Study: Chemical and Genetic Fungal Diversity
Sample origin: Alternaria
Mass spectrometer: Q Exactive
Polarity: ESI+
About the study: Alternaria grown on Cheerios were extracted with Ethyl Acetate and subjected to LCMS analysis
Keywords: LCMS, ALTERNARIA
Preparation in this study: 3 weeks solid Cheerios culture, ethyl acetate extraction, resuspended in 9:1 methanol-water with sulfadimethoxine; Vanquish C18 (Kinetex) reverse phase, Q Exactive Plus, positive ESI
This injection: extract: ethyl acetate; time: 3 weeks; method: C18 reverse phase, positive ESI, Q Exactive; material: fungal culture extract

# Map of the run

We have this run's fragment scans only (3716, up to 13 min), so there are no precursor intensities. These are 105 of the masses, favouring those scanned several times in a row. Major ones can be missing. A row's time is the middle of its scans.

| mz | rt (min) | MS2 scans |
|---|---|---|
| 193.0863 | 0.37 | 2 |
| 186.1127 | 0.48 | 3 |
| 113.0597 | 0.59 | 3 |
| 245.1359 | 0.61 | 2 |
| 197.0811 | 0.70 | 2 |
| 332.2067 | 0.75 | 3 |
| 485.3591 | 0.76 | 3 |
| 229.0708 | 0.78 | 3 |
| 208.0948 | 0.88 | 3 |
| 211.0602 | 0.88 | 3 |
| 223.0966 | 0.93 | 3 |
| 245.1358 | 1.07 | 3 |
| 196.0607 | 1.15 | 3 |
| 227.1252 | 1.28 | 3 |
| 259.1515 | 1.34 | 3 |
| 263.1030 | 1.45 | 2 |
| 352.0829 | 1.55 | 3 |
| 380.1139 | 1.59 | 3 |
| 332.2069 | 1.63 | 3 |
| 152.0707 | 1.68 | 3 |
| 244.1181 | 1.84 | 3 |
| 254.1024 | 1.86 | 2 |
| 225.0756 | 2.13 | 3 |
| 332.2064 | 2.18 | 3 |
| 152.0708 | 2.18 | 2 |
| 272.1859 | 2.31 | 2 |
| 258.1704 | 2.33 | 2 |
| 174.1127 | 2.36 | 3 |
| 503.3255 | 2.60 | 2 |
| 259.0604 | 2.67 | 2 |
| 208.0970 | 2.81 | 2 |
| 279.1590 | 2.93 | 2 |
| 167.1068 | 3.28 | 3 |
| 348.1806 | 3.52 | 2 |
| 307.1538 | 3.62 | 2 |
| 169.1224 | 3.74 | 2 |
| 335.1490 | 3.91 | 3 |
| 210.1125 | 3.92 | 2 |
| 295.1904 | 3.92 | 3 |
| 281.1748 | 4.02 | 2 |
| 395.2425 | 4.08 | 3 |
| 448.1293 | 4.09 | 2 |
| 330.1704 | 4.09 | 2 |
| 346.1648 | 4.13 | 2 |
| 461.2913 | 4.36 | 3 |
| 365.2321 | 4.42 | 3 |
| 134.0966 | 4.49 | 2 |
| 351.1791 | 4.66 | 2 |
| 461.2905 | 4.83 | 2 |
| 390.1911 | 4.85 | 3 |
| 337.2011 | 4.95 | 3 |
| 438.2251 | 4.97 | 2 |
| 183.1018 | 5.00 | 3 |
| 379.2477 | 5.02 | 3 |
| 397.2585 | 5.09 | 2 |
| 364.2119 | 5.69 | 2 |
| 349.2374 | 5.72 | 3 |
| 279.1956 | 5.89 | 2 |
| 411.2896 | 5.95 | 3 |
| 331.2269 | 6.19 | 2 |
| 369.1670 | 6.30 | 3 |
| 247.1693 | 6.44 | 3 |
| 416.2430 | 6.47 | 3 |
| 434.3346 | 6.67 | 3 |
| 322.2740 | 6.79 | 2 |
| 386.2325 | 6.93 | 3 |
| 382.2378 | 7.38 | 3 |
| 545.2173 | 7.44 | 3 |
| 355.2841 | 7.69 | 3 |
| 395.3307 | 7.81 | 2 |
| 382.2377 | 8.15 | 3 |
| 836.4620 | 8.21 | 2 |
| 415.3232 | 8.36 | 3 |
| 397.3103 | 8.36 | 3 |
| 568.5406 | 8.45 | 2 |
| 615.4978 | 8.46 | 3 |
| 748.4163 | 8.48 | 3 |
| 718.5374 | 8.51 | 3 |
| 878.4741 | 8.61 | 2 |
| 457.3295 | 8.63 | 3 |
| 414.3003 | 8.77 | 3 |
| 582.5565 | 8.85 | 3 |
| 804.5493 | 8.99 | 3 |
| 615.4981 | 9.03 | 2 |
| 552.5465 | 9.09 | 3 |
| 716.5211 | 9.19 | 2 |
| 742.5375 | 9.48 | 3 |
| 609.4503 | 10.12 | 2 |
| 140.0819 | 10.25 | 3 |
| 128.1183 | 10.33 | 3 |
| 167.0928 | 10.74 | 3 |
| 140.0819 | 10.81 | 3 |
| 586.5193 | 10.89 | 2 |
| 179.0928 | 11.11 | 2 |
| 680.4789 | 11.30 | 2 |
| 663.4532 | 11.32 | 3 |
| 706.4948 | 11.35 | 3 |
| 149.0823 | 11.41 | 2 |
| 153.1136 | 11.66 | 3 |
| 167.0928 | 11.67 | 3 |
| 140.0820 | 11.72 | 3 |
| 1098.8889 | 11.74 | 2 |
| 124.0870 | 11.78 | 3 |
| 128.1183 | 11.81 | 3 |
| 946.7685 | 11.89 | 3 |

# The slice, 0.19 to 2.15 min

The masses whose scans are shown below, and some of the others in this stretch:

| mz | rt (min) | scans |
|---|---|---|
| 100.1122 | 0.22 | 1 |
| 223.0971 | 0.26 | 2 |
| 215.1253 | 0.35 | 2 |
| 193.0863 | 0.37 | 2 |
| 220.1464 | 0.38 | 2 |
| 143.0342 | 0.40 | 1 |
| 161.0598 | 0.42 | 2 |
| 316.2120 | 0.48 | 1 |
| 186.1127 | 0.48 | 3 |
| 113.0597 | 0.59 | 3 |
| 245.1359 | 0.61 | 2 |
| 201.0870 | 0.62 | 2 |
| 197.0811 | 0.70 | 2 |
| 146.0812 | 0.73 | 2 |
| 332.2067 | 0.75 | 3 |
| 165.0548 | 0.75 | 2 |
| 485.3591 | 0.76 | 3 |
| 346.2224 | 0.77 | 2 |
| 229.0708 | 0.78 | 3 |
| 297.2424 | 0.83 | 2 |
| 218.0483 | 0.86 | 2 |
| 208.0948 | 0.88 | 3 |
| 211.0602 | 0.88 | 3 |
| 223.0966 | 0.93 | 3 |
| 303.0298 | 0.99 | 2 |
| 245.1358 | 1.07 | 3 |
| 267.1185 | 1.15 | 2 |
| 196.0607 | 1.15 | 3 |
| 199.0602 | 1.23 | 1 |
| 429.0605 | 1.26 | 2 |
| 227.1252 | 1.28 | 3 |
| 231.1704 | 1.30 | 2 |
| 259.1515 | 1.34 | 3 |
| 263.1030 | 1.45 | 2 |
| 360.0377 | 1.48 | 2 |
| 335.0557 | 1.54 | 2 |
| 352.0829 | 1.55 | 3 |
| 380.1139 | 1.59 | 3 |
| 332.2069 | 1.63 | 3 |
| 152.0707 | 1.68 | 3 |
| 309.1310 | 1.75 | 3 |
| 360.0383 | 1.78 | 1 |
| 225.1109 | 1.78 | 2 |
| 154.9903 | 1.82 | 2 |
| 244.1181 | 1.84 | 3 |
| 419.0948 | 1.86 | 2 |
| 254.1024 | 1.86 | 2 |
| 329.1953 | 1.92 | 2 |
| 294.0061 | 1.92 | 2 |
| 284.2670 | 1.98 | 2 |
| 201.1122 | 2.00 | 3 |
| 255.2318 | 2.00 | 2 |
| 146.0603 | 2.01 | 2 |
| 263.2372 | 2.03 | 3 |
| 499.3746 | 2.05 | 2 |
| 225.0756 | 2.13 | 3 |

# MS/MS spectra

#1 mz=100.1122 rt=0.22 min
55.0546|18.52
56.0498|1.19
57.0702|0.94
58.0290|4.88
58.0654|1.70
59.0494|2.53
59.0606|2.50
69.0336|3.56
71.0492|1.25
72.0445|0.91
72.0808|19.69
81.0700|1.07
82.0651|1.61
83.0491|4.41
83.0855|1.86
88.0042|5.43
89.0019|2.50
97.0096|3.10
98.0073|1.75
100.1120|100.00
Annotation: Likely formula C6H13N ([M+H]+, ion C6H14N+).
Assigned peaks: 55.0546 C4H7+ (C2H7N lost) | 56.0498 C3H6N+ (C3H8 lost) | 57.0702 C4H9+ (C2H5N lost) | 58.0654 C3H8N+ (C3H6 lost) | 72.0808 C4H10N+ (C2H4 lost) | 83.0855 C6H11+ (NH3 lost) | 100.1120 precursor

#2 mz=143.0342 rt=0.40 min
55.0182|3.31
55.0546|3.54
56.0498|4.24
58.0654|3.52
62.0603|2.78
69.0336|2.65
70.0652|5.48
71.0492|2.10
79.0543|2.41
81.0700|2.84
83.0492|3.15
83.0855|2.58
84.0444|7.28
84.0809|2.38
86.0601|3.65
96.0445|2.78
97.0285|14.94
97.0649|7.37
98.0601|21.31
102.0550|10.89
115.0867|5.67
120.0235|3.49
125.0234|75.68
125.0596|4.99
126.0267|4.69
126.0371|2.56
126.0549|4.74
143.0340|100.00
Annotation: Likely formula C6H6O4 ([M+H]+, ion C6H7O4+).
Assigned peaks: 55.0182 C3H3O+ (C3H4O3 lost) | 55.0546 C4H7+ (C2O4 lost) | 97.0285 C5H5O2+ (CH2O2 lost) | 125.0234 C6H5O3+ (H2O lost) | 143.0340 precursor
Structure candidates for C6H6O4 [M+H]+, most likely first: O=c1ccoc(CO)c1O (7%) | 5-Hydroxymaltol, Cc1occ(O)c(=O)c1O (4%) | 5-hydroxy-3-(hydroxymethyl)pyran-2-one, O=c1occ(O)cc1CO (4%) | 3-hydroxy-5-(hydroxymethyl)pyran-4-one, O=c1c(O)cocc1CO (3%) | not listed (82%)

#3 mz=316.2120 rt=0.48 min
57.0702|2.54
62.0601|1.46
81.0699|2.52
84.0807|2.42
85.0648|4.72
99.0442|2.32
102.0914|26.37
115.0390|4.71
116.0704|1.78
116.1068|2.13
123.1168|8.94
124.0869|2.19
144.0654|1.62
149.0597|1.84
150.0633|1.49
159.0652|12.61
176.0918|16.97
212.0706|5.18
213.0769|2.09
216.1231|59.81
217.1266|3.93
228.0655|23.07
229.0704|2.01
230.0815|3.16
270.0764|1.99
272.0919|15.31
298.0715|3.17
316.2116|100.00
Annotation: [M+H]+ of C16H29NO5; a weak lead is COC(=O)CCC(=O)OCCN1C(C)(C)CC(O)CC1(C)C or something close to it.
Assigned peaks: 57.0702 C4H9+ | 81.0699 C6H9+ | 84.0807 C5H10N+ | 85.0648 C5H9O+ | 102.0914 C5H12NO+ | 115.0390 C5H7O3+ | 123.1168 C9H15+ | 159.0652 C7H11O4+ | 176.0918 C7H14NO4+ | 216.1231 C10H18NO4+ | 316.2116 precursor
Structure candidates for C16H29NO5 [M+H]+, most likely first: COC(=O)CCC(=O)OCCN1C(C)(C)CC(O)CC1(C)C (38%) | C=C(CC(=O)OC)OOCCN1C(C)(C)CC(O)CC1(C)C (12%) | COC(=O)CCC(=O)OCCN1C(C)(C)CCC(O)C1(C)C (4%) | not listed (46%)

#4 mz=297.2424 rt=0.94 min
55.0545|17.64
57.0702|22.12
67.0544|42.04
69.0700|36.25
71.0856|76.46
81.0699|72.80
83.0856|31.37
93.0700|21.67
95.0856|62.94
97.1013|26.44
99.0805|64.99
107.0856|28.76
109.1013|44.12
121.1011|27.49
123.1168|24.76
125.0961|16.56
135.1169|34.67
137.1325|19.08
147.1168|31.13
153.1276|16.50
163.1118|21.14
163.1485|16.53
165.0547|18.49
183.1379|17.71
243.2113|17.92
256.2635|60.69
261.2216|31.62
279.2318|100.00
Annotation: Lipid FA 18:2;O (C18H32O3, [M+H]+), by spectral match.
Assigned peaks: 55.0545 C4H7+ | 57.0702 C4H9+ | 67.0544 C5H7+ | 69.0700 C5H9+ | 71.0856 C5H11+ | 81.0699 C6H9+ | 83.0856 C6H11+ | 93.0700 C7H9+ | 95.0856 C7H11+ | 97.1013 C7H13+ | 99.0805 C6H11O+ | 107.0856 C8H11+ | 109.1013 C8H13+ | 123.1168 C9H15+ | 125.0961 C8H13O+ | 135.1169 C10H15+ | 137.1325 C10H17+ | 153.1276 C10H17O+ | 163.1118 C11H15O+ | 163.1485 C12H19+ | 243.2113 C18H27+ (3 H2O lost) | 261.2216 C18H29O+ (2 H2O lost) | 279.2318 C18H31O2+ (H2O lost)

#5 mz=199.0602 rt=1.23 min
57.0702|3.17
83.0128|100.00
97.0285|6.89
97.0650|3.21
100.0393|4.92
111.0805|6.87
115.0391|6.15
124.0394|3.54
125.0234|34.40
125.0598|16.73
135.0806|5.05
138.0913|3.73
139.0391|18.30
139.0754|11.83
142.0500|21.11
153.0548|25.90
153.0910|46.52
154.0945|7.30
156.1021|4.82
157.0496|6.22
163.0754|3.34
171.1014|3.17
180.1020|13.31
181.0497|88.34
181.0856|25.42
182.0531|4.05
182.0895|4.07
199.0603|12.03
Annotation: Likely formula C9H10O5 ([M+H]+, ion C9H11O5+).
Assigned peaks: 83.0128 C4H3O2+ | 97.0285 C5H5O2+ | 111.0805 C7H11O+ (C2O4 lost) | 115.0391 C5H7O3+ (C4H4O2 lost) | 125.0234 C6H5O3+ (C3H6O2 lost) | 125.0598 C7H9O2+ (C2H2O3 lost) | 139.0391 C7H7O3+ (C2H4O2 lost) | 153.0548 C8H9O3+ (CH2O2 lost) | 157.0496 C7H9O4+ (C2H2O lost) | 181.0497 C9H9O4+ (H2O lost) | 199.0603 precursor

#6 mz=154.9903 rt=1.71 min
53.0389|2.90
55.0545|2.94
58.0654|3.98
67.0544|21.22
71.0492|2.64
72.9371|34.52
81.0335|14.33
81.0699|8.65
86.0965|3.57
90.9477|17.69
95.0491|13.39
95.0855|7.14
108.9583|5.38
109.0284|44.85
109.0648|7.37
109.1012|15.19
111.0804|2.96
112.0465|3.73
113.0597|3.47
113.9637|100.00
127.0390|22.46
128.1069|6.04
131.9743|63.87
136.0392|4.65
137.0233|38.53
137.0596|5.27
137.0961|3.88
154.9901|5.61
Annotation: Probably not a sample metabolite as such: iron adduct ion, FeC4H7N2O+.

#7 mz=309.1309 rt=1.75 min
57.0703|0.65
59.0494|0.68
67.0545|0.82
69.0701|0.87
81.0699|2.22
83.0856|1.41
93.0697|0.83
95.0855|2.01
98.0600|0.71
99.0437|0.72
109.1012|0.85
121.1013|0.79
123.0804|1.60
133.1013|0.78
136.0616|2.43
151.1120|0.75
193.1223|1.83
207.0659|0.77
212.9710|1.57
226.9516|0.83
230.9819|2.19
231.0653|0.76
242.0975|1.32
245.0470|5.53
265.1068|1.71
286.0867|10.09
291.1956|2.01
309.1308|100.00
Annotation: Ion formula C14H22NaO6+; adduct and structure open. This scan alone may not settle the call.

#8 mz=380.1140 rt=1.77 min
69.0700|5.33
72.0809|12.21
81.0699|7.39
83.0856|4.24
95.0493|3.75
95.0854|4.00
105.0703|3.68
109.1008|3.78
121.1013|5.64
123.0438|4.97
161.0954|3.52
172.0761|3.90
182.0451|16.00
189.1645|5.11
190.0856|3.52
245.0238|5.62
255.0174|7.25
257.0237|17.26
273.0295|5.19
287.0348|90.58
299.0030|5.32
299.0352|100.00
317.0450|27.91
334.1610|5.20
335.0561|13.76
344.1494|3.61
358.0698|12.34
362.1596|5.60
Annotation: Losses from the precursor: C2H7N to 335.0561. Fragments with one fitting formula: 81.0699 C6H9+, 72.0809 C4H10N+, 69.0700 C5H9+. Tentative formulas, best first: C16H23NNaO6S+ 0.10. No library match.

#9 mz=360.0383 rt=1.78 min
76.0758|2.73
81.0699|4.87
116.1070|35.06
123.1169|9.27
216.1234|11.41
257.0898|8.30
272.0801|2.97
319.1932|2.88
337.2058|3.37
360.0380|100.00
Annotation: Fragments with one fitting formula: 123.1169 C9H15+, 116.1070 C6H14NO+, 81.0699 C6H9+, 76.0758 C3H10NO+. No formula scored well. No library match.

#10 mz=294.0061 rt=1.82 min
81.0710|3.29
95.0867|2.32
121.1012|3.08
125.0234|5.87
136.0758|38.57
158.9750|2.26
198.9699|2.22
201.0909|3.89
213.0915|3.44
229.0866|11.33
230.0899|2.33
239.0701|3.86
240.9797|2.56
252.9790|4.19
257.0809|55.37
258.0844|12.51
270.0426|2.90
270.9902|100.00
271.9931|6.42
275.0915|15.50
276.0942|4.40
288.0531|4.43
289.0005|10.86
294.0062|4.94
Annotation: Fragments with one fitting formula: 125.0234 C6H5O3+. No formula scored well. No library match.

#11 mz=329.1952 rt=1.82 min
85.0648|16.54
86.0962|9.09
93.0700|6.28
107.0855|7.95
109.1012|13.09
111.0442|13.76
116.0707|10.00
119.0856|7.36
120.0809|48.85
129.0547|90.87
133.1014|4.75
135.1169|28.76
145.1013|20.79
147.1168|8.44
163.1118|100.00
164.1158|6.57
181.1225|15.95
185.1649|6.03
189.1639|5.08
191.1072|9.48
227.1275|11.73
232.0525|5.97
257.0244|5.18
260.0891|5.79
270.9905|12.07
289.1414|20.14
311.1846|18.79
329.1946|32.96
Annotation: Losses from the precursor: H2O to 311.1846. Fragments with one fitting formula: 163.1118 C11H15O+, 145.1013 C11H13+, 135.1169 C10H15+, 129.0547 C6H9O3+, 120.0809 C8H10N+, 119.0856 C9H11+, 116.0707 C5H10NO2+, 111.0442 C6H7O2+, 109.1012 C8H13+, 107.0855 C8H11+, 93.0700 C7H9+, 86.0962 C5H12N+, 85.0648 C5H9O+. No formula scored well. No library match.

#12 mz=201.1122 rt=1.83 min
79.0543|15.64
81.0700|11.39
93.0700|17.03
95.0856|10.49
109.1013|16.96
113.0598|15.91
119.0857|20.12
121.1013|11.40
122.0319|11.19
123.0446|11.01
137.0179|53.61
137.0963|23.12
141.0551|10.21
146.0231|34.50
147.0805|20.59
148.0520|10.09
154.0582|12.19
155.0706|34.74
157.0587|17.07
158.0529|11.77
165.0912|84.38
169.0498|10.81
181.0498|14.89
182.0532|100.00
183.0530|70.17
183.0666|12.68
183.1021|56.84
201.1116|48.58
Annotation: Likely formula C10H16O4 ([M+H]+, ion C10H17O4+).
Assigned peaks: 79.0543 C6H7+ | 81.0700 C6H9+ | 93.0700 C7H9+ | 95.0856 C7H11+ | 109.1013 C8H13+ (C2H4O4 lost) | 113.0598 C6H9O2+ (C4H8O2 lost) | 119.0857 C9H11+ | 123.0446 C7H7O2+ | 137.0963 C9H13O+ (CH2O2 + H2O lost) | 141.0551 C7H9O3+ (C3H8O lost) | 147.0805 C10H11O+ (3 H2O lost) | 155.0706 C8H11O3+ (C2H6O lost) | 165.0912 C10H13O2+ (2 H2O lost) | 183.1021 C10H15O3+ (H2O lost) | 201.1116 precursor

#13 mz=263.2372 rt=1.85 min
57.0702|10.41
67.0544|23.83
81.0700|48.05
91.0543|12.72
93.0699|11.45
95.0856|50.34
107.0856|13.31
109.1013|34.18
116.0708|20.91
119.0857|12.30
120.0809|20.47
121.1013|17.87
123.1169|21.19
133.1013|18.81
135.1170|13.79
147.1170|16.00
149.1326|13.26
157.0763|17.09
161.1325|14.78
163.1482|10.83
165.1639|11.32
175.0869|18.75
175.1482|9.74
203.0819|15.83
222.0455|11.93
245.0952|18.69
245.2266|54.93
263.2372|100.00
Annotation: Losses from the precursor: H2O to 245.2266. Fragments with one fitting formula: 165.1639 C12H21+, 163.1482 C12H19+, 161.1325 C12H17+, 149.1326 C11H17+, 135.1170 C10H15+, 123.1169 C9H15+, 119.0857 C9H11+, 109.1013 C8H13+, 107.0856 C8H11+, 95.0856 C7H11+, 93.0699 C7H9+, 91.0543 C7H7+, 81.0700 C6H9+, 67.0544 C5H7+, 57.0702 C4H9+. No formula scored well. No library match.

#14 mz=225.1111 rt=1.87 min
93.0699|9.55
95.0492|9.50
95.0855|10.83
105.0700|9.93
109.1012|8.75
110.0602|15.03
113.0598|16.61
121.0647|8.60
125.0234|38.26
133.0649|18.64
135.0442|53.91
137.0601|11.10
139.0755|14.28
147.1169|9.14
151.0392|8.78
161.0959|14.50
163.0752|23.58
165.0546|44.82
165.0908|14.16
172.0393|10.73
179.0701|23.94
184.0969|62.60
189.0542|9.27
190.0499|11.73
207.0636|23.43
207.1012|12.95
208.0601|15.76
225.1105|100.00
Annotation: Losses from the precursor: H2O to 207.1012, C2H6O to 179.0701, C2H4O2 to 165.0908, CH2O2 + H2O to 161.0959. Fragments with one fitting formula: 139.0755 C8H11O2+, 137.0601 C8H9O2+, 125.0234 C6H5O3+, 121.0647 C8H9O+, 113.0598 C6H9O2+, 109.1012 C8H13+, 105.0700 C8H9+, 95.0855 C7H11+, 95.0492 C6H7O+, 93.0699 C7H9+. No formula scored well. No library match.

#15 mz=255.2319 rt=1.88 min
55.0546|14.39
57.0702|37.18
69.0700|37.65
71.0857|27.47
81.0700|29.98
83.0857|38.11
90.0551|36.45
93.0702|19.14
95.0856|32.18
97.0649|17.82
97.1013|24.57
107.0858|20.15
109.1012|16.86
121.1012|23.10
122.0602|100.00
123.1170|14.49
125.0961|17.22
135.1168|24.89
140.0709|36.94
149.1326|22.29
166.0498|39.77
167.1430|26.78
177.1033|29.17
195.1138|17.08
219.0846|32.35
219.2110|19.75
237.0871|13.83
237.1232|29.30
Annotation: Ion formula C16H31O2+; adduct and structure open. Class: Fatty Acyls.
Assigned peaks: 55.0546 C4H7+ | 57.0702 C4H9+ | 69.0700 C5H9+ | 71.0857 C5H11+ | 81.0700 C6H9+ | 83.0857 C6H11+ | 93.0702 C7H9+ | 95.0856 C7H11+ | 97.0649 C6H9O+ | 97.1013 C7H13+ | 107.0858 C8H11+ | 109.1012 C8H13+ | 123.1170 C9H15+ | 125.0961 C8H13O+ | 135.1168 C10H15+ | 167.1430 C11H19O+ (C5H12O lost) | 219.2110 C16H27+ (2 H2O lost)

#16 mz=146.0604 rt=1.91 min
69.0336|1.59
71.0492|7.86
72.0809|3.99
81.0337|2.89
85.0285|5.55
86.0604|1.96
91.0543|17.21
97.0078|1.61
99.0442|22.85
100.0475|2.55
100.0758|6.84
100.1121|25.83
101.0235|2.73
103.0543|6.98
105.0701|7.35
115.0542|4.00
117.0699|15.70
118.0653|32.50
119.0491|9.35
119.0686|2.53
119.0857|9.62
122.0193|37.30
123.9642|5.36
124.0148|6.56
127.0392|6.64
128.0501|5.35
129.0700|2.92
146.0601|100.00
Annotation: Best ion formula, uncertain: C9H8NO+.

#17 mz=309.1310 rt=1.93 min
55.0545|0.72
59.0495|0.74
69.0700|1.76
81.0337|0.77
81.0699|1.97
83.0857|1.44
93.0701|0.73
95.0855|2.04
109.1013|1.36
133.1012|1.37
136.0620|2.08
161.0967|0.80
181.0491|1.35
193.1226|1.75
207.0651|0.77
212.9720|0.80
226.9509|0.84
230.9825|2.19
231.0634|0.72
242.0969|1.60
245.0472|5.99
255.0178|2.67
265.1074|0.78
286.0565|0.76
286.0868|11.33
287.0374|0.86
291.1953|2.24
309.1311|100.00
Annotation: Ion formula C14H22NaO6+; adduct and structure open. This scan alone may not settle the call.

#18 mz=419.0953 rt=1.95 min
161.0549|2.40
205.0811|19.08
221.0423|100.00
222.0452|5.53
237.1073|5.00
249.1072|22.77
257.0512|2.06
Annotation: Best ion formula, uncertain: C18H20NaO10+. Another ion of the same compound would help confirm this.
Assigned peaks: 221.0423 C9H10NaO5+

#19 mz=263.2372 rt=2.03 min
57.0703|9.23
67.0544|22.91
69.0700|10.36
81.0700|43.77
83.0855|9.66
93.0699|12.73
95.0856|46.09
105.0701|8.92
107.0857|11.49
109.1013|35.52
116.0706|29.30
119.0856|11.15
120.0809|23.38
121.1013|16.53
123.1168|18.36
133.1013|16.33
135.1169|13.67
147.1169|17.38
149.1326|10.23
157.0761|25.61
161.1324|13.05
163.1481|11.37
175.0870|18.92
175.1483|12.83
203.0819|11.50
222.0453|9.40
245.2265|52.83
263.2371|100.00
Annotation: Losses from the precursor: H2O to 245.2265. Fragments with one fitting formula: 163.1481 C12H19+, 161.1324 C12H17+, 149.1326 C11H17+, 135.1169 C10H15+, 123.1168 C9H15+, 119.0856 C9H11+, 109.1013 C8H13+, 107.0857 C8H11+, 105.0701 C8H9+, 95.0856 C7H11+, 93.0699 C7H9+, 83.0855 C6H11+, 81.0700 C6H9+, 69.0700 C5H9+, 67.0544 C5H7+, 57.0703 C4H9+. No formula scored well. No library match.

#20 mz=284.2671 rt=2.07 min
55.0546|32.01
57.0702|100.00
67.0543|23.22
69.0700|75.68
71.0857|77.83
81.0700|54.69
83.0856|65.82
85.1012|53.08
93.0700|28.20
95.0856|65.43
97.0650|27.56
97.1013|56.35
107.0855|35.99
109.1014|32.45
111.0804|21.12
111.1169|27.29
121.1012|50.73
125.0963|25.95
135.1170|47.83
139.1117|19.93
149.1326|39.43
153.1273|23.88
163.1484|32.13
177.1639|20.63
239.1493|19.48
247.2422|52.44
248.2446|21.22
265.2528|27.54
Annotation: Fragments with one fitting formula: 83.0856 C6H11+, 81.0700 C6H9+, 71.0857 C5H11+, 69.0700 C5H9+, 67.0543 C5H7+, 57.0702 C4H9+, 55.0546 C4H7+. No formula scored well. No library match.

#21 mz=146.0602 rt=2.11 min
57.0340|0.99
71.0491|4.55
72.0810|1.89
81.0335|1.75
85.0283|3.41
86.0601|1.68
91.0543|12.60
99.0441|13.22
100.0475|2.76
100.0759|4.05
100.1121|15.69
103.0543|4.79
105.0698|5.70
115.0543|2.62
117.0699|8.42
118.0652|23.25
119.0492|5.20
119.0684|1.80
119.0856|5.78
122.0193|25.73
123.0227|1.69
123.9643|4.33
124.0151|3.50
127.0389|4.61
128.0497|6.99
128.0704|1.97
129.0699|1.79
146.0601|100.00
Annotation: Best ion formula, uncertain: C9H8NO+.

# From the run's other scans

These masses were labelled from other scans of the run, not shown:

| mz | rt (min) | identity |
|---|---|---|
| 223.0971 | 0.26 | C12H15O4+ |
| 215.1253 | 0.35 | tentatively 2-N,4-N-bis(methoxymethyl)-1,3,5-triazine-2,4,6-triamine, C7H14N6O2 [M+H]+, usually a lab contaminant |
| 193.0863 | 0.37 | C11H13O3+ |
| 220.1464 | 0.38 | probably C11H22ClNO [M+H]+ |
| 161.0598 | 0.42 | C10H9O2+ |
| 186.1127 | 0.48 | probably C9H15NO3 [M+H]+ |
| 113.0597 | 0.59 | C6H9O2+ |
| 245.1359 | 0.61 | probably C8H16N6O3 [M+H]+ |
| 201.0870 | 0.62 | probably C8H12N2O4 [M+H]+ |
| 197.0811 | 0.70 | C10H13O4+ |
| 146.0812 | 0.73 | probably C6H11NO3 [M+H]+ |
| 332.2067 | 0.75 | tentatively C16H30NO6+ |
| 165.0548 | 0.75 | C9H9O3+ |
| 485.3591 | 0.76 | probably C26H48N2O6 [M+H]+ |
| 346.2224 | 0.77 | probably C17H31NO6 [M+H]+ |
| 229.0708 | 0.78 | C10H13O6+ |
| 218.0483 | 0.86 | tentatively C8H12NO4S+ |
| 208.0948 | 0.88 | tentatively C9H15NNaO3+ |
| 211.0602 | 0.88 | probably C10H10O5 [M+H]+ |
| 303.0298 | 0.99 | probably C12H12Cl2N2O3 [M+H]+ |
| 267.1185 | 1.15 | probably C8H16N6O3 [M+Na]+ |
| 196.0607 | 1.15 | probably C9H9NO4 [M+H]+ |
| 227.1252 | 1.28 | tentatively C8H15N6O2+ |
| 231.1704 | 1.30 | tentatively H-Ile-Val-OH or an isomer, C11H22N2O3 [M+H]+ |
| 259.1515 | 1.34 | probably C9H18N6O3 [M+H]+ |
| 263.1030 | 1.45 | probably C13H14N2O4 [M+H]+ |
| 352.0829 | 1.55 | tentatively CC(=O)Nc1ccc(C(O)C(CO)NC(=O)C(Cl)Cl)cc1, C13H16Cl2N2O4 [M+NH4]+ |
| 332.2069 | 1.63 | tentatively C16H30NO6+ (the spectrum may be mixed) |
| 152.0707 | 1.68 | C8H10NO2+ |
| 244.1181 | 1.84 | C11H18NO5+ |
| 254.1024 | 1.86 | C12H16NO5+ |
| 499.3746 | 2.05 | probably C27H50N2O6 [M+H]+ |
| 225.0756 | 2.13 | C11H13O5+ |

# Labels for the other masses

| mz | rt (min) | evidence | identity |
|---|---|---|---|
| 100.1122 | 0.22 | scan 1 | probably C6H13N [M+H]+ |
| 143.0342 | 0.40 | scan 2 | probably C6H6O4 [M+H]+ |
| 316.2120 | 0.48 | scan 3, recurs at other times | tentatively COC(=O)CCC(=O)OCCN1C(C)(C)CC(O)CC1(C)C or an isomer, C16H29NO5 [M+H]+, usually a lab contaminant (perhaps background, or a peak's tail) |
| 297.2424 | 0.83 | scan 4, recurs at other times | putatively FA 18:2;O, C18H32O3 [M+H]+ (perhaps background, or a peak's tail) |
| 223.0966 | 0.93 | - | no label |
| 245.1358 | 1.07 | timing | probably [M+H]+ of the molecule that gives 267.1185 (C8H16N6O3) |
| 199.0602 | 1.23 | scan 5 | probably C9H10O5 [M+H]+ |
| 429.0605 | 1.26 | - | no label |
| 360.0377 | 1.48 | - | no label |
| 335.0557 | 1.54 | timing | probably [M+H]+ of the molecule that gives 352.0829 (tentatively CC(=O)Nc1ccc(C(O)C(CO)NC(=O)C(Cl)Cl)cc1) |
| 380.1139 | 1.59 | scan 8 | no label |
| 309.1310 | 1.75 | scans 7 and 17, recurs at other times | probably C14H22NaO6+ (perhaps background, or a peak's tail) |
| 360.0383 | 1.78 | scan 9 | no label |
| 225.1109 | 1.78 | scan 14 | no label |
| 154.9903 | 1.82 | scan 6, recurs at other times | probably an iron adduct ion (perhaps background, or a peak's tail) |
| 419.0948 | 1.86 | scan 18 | tentatively C18H20NaO10+ |
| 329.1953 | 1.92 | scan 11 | no label |
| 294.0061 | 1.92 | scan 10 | no label |
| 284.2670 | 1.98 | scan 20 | no label |
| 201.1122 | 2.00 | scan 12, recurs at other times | probably C10H16O4 [M+H]+ (perhaps background, or a peak's tail) |
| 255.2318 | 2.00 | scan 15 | C16H31O2+ |
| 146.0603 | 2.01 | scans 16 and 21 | tentatively C9H8NO+ |
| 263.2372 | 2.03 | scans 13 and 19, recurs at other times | no label (perhaps background, or a peak's tail) |

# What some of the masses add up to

- At 1.15 min, 2 masses probably come from one molecule, C8H16N6O3: 267.1185 [M+Na]+ and 245.1358 [M+H]+.
- At 1.55 min, 2 masses probably come from one molecule, tentatively CC(=O)Nc1ccc(C(O)C(CO)NC(=O)C(Cl)Cl)cc1 (C13H16Cl2N2O4): 352.0829 [M+NH4]+ and 335.0557 [M+H]+.